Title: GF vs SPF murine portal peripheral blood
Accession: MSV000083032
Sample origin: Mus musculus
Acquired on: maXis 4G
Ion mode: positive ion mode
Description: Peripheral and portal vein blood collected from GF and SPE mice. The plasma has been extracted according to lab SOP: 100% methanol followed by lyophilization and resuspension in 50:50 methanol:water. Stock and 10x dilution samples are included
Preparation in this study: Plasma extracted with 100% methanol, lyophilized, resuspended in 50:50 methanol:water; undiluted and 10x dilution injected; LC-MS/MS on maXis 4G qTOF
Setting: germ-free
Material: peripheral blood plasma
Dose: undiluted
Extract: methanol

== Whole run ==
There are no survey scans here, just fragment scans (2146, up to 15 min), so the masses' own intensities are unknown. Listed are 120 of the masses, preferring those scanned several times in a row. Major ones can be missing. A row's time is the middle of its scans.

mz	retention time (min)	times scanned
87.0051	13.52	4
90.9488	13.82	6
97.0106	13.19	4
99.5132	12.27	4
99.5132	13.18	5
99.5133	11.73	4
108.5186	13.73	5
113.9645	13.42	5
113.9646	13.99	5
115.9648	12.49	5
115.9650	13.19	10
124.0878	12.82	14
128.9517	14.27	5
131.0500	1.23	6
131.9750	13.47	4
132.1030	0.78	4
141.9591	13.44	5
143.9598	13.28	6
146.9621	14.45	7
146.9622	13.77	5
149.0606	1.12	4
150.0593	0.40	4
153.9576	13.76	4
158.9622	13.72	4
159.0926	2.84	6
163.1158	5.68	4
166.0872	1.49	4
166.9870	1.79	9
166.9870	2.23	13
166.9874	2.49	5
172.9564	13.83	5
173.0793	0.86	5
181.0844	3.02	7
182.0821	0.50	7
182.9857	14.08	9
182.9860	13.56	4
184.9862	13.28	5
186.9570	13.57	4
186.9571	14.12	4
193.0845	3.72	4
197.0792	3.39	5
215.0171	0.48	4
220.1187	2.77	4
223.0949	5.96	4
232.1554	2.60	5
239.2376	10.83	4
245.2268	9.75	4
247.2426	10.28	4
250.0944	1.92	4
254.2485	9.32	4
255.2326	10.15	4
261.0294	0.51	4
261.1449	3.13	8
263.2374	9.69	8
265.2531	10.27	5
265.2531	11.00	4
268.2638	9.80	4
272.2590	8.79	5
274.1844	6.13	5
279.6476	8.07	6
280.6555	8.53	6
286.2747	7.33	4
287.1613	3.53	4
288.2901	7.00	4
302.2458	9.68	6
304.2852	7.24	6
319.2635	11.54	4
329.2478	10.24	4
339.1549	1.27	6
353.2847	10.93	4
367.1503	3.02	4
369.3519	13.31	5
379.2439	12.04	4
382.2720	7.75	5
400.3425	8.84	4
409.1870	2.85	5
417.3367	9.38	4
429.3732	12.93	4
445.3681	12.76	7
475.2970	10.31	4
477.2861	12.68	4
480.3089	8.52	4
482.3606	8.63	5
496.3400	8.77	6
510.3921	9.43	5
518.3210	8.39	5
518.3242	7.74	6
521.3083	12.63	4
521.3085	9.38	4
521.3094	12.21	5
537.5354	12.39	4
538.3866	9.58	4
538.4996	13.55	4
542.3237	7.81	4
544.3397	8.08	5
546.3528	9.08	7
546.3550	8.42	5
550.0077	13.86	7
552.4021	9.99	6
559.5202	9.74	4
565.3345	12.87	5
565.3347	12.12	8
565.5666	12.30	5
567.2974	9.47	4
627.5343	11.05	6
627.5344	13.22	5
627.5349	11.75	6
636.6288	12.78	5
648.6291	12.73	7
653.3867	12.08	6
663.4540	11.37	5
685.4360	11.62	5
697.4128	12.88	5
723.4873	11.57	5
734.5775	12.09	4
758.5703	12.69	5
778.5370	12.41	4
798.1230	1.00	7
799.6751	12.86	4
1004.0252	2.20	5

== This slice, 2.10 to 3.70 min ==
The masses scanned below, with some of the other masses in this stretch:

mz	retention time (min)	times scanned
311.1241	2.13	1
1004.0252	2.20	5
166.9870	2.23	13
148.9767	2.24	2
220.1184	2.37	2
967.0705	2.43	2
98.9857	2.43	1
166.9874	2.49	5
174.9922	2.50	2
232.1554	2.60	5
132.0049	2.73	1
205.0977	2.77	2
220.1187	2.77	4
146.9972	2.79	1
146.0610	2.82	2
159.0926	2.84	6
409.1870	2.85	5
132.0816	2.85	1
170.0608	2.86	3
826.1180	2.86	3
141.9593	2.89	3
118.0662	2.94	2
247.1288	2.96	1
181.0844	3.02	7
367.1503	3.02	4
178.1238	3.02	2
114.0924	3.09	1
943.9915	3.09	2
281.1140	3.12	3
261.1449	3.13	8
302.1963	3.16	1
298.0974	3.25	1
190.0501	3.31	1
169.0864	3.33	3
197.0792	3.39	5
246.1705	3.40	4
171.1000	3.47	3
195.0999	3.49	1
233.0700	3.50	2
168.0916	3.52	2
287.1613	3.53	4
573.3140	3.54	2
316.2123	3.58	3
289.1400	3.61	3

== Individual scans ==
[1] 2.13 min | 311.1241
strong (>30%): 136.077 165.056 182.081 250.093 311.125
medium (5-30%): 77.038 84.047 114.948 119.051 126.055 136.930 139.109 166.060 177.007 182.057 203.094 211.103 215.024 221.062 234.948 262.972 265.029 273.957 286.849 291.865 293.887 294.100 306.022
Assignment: [M+H]+ of C14H18N2O6; probably Glutamyltyrosine, NC(CCC(=O)NC(Cc1ccc(O)cc1)C(=O)O)C(=O)O or a near isomer. (p = 0.74).
Peak assignments:
- 77.038 C6H5+
- 119.051 C8H7O+
- 126.055 C6H8NO2+
- 136.077 C8H10NO+
- 165.056 C9H9O3+
- 182.081 C9H12NO3+
- 294.100 C14H16NO6+
- 311.125 C14H19N2O6+ precursor
Candidates for C14H18N2O6 [M+H]+, with the chance of each:
- 45% Glutamyltyrosine, NC(CCC(=O)NC(Cc1ccc(O)cc1)C(=O)O)C(=O)O
- 11% alpha-Glutamyl-Tyrosine, NC(CCC(=O)O)C(=O)NC(Cc1ccc(O)cc1)C(=O)O
- 44% none of these

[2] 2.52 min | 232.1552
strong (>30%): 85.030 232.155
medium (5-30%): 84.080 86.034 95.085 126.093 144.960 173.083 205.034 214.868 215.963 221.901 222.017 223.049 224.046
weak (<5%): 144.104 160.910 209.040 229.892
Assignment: Fragments are those of a acylcarnitine. Mass fits CAR 4:0, C11H21NO4, as [M+H]+.
Peak assignments:
- 84.080 C5H10N+
- 85.030 C4H5O2+
- 95.085 C7H11+
- 126.093 C7H12NO+
- 173.083 C8H13O4+
- 232.155 C11H22NO4+ precursor

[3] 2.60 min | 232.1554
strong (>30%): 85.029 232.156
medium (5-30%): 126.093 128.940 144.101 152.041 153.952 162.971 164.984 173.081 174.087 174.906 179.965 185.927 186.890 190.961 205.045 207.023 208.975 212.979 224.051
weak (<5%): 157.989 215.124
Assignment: Lipid: CAR 4:0 (C11H21NO4, [M+H]+).
Peak assignments:
- 85.029 C4H5O2+
- 126.093 C7H12NO+
- 144.101 C7H14NO2+
- 173.081 C8H13O4+
- 232.156 C11H22NO4+ precursor

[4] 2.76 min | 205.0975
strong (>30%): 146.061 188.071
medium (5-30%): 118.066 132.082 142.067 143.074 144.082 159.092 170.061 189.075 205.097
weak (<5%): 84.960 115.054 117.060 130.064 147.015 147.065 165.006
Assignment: [M+H]+, C11H12N2O2, NC(Cc1c[nH]c2ccccc12)C(=O)O, Tryptophan [level 2] The isomer O=C(O)CNCc1c[nH]c2ccccc12 fits about as well.
Peak assignments:
- 115.054 C9H7+
- 118.066 C8H8N+
- 132.082 C9H10N+
- 142.067 C10H8N+
- 144.082 C10H10N+
- 146.061 C9H8NO+
- 159.092 C10H11N2+
- 170.061 C11H8NO+
- 188.071 C11H10NO2+
- 205.097 C11H13N2O2+ precursor

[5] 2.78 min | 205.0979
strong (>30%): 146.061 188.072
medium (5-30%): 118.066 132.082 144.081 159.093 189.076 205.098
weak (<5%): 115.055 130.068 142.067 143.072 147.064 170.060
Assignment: C11H12N2O2, seen as [M+H]+. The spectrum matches Tryptophan, NC(Cc1c[nH]c2ccccc12)C(=O)O (MSI level 2). The spectrum does not separate it from O=C(O)CNCc1c[nH]c2ccccc12.
Peak assignments:
- 115.055 C9H7+
- 118.066 C8H8N+
- 132.082 C9H10N+
- 142.067 C10H8N+
- 144.081 C10H10N+
- 146.061 C9H8NO+
- 159.093 C10H11N2+
- 170.060 C11H8NO+
- 188.072 C11H10NO2+
- 205.098 C11H13N2O2+ precursor

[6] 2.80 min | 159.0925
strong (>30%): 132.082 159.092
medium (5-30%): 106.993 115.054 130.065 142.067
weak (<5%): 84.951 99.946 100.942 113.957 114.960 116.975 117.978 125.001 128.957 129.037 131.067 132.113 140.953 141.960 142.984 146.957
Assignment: Likely formula C10H10N2 ([M+H]+, ion C10H11N2+). (p = 0.92).
Peak assignments:
- 115.054 C9H7+
- 130.065 C9H8N+
- 132.082 C9H10N+
- 142.067 C10H8N+
- 159.092 C10H11N2+ precursor
Candidates for C10H10N2 [M+H]+, with the chance of each:
- 33% 1,5-Naphthalenediamine, Nc1cccc2c(N)cccc12
- 8% 1,8-Diaminonaphthalene, Nc1cccc2cccc(N)c12
- 3% naphthalene-2,6-diamine, Nc1ccc2cc(N)ccc2c1
- 56% none of these

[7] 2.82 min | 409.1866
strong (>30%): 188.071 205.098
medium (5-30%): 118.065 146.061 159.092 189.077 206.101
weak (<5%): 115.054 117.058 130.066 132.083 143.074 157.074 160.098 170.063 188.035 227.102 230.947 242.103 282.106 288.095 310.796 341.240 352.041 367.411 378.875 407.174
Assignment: Ion formula C22H25N4O4+; adduct and structure open. (p = 0.99). Likely class: Indoles and derivatives.
Peak assignments:
- 118.065 C8H8N+
- 130.066 C9H8N+
- 146.061 C9H8NO+
- 159.092 C10H11N2+
- 188.071 C11H10NO2+
- 205.098 C11H13N2O2+

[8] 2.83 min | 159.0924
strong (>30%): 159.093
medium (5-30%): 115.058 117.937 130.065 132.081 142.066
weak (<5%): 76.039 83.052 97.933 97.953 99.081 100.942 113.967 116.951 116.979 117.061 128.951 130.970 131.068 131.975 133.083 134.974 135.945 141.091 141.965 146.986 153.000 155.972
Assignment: Likely formula C10H10N2 ([M+H]+, ion C10H11N2+). (p = 0.92).
Peak assignments:
- 130.065 C9H8N+
- 132.081 C9H10N+
- 142.066 C10H8N+
- 159.093 C10H11N2+ precursor
Candidates for C10H10N2 [M+H]+, with the chance of each:
- 20% 1,5-Naphthalenediamine, Nc1cccc2c(N)cccc12
- 7% 1,8-Diaminonaphthalene, Nc1cccc2cccc(N)c12
- 5% 1,2,3,4-tetrahydroisoquinoline-3-carbonitrile, N#CC1Cc2ccccc2CN1
- 68% none of these

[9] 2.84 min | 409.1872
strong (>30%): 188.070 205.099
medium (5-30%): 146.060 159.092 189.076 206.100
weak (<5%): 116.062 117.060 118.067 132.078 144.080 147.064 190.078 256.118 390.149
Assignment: Ion formula C22H25N4O4+; adduct and structure open. (p = 0.99).
Peak assignments:
- 118.067 C8H8N+
- 159.092 C10H11N2+
- 205.099 C11H13N2O2+

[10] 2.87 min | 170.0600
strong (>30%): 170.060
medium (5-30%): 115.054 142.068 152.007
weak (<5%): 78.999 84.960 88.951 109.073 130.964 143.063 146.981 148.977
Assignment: Ion formula probably C11H8NO+.

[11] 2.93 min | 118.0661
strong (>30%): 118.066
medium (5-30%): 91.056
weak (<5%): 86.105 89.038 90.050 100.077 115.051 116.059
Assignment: Ion formula C8H8N+; adduct and structure open. A better scan would help confirm this. (p = 0.98).
Peak assignments:
- 89.038 C7H5+
- 91.056 C7H7+
- 118.066 C8H8N+ precursor

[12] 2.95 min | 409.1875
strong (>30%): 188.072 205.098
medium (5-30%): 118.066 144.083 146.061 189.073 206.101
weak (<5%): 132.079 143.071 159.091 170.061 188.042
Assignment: Ion formula C22H25N4O4+; adduct and structure open. (p = 0.99).
Peak assignments:
- 118.066 C8H8N+
- 144.083 C10H10N+
- 146.061 C9H8NO+
- 188.072 C11H10NO2+
- 205.098 C11H13N2O2+

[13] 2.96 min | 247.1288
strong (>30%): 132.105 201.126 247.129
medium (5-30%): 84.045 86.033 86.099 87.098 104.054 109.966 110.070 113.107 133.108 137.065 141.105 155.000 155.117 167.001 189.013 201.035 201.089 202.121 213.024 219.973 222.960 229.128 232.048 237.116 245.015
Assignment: Likely formula C10H18N2O5 ([M+H]+, ion C10H19N2O5+).

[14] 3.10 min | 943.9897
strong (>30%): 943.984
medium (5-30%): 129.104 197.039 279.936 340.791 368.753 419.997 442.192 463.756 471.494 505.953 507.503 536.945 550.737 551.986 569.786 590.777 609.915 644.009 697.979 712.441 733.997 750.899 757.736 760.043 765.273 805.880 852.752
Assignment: Fragments with one fitting formula: 129.104 C6H13N2O+. No confident formula. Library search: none.

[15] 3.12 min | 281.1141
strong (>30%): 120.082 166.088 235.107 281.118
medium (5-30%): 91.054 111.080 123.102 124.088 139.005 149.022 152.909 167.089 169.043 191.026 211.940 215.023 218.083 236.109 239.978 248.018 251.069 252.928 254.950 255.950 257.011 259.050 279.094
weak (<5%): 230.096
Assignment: [M+H]+ of C13H16N2O5; probably Asp-Phe, NC(CC(=O)O)C(=O)NC(Cc1ccccc1)C(=O)O or a near isomer. (p = 0.79).
Peak assignments:
- 91.054 C7H7+
- 120.082 C8H10N+
- 166.088 C9H12NO2+
- 218.083 C12H12NO3+
- 235.107 C12H15N2O3+
- 251.069 C11H11N2O5+
- 281.118 C13H17N2O5+ precursor

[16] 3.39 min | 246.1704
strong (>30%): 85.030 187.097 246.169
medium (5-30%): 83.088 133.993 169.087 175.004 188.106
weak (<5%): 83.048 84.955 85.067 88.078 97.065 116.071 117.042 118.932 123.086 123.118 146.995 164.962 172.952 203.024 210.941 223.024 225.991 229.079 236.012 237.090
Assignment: Ion formula C12H24NO4+; adduct and structure open. (p = 0.97).
Peak assignments:
- 83.048 C5H7O+
- 85.030 C4H5O2+
- 97.065 C6H9O+
- 116.071 C5H10NO2+
- 123.118 C9H15+
- 169.087 C9H13O3+
- 187.097 C9H15O4+
- 246.169 C12H24NO4+ precursor

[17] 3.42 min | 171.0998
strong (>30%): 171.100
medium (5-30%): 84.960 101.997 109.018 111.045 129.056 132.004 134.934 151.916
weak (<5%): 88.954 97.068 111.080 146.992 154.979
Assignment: Ion formula C7H16NaO3+; adduct and structure open. Another ion of the same compound would help confirm this.

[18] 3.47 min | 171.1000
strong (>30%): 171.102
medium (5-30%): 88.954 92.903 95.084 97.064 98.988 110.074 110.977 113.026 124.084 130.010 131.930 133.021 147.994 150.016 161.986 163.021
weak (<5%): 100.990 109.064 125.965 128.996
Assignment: Ion formula C7H16NaO3+; adduct and structure open. Another ion of the same compound would help confirm this.

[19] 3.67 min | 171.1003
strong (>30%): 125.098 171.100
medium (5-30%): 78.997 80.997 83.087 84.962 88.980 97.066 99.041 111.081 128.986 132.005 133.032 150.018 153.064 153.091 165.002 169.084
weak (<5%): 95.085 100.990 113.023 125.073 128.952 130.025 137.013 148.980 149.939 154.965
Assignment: Mass differences fit H2O to 153.091, C2H4O2 to 111.081. Fragments with one fitting formula: 97.066 C6H9O+. No confident formula. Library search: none.

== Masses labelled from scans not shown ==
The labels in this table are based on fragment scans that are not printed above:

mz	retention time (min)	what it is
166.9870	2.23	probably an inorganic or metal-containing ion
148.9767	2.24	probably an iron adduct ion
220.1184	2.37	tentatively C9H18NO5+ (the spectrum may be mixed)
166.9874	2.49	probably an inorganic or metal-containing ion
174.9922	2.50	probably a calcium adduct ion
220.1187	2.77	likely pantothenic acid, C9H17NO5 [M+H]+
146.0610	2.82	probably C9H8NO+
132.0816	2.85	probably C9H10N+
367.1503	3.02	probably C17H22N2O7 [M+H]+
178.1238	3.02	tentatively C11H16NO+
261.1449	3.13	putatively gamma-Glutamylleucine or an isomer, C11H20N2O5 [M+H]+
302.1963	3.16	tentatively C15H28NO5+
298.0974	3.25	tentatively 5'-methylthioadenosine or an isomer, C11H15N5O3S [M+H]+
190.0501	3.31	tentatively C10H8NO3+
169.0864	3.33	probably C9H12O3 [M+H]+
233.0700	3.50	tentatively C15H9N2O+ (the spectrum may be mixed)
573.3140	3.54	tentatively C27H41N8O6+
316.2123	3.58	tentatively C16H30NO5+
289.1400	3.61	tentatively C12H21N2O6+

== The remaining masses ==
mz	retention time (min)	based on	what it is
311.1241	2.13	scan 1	likely Glutamyltyrosine or an isomer, C14H18N2O6 [M+H]+
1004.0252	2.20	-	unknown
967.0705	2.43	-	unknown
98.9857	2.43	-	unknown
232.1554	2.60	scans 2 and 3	CAR 4:0, C11H21NO4 [M+H]+
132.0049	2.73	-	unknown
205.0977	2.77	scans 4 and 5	putatively Tryptophan or an isomer, C11H12N2O2 [M+H]+
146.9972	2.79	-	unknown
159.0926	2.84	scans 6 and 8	probably C10H10N2 [M+H]+
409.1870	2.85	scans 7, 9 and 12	C22H25N4O4+
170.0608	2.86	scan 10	tentatively C11H8NO+
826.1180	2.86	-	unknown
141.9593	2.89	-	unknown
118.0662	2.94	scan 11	probably C8H8N+
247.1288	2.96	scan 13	probably C10H18N2O5 [M+H]+
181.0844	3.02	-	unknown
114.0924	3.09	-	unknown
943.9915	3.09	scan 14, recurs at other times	unknown (perhaps background, or a peak's tail)
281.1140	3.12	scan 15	likely Asp-Phe or an isomer, C13H16N2O5 [M+H]+
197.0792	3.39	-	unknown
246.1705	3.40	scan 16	C12H24NO4+
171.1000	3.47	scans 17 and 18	probably C7H16NaO3+
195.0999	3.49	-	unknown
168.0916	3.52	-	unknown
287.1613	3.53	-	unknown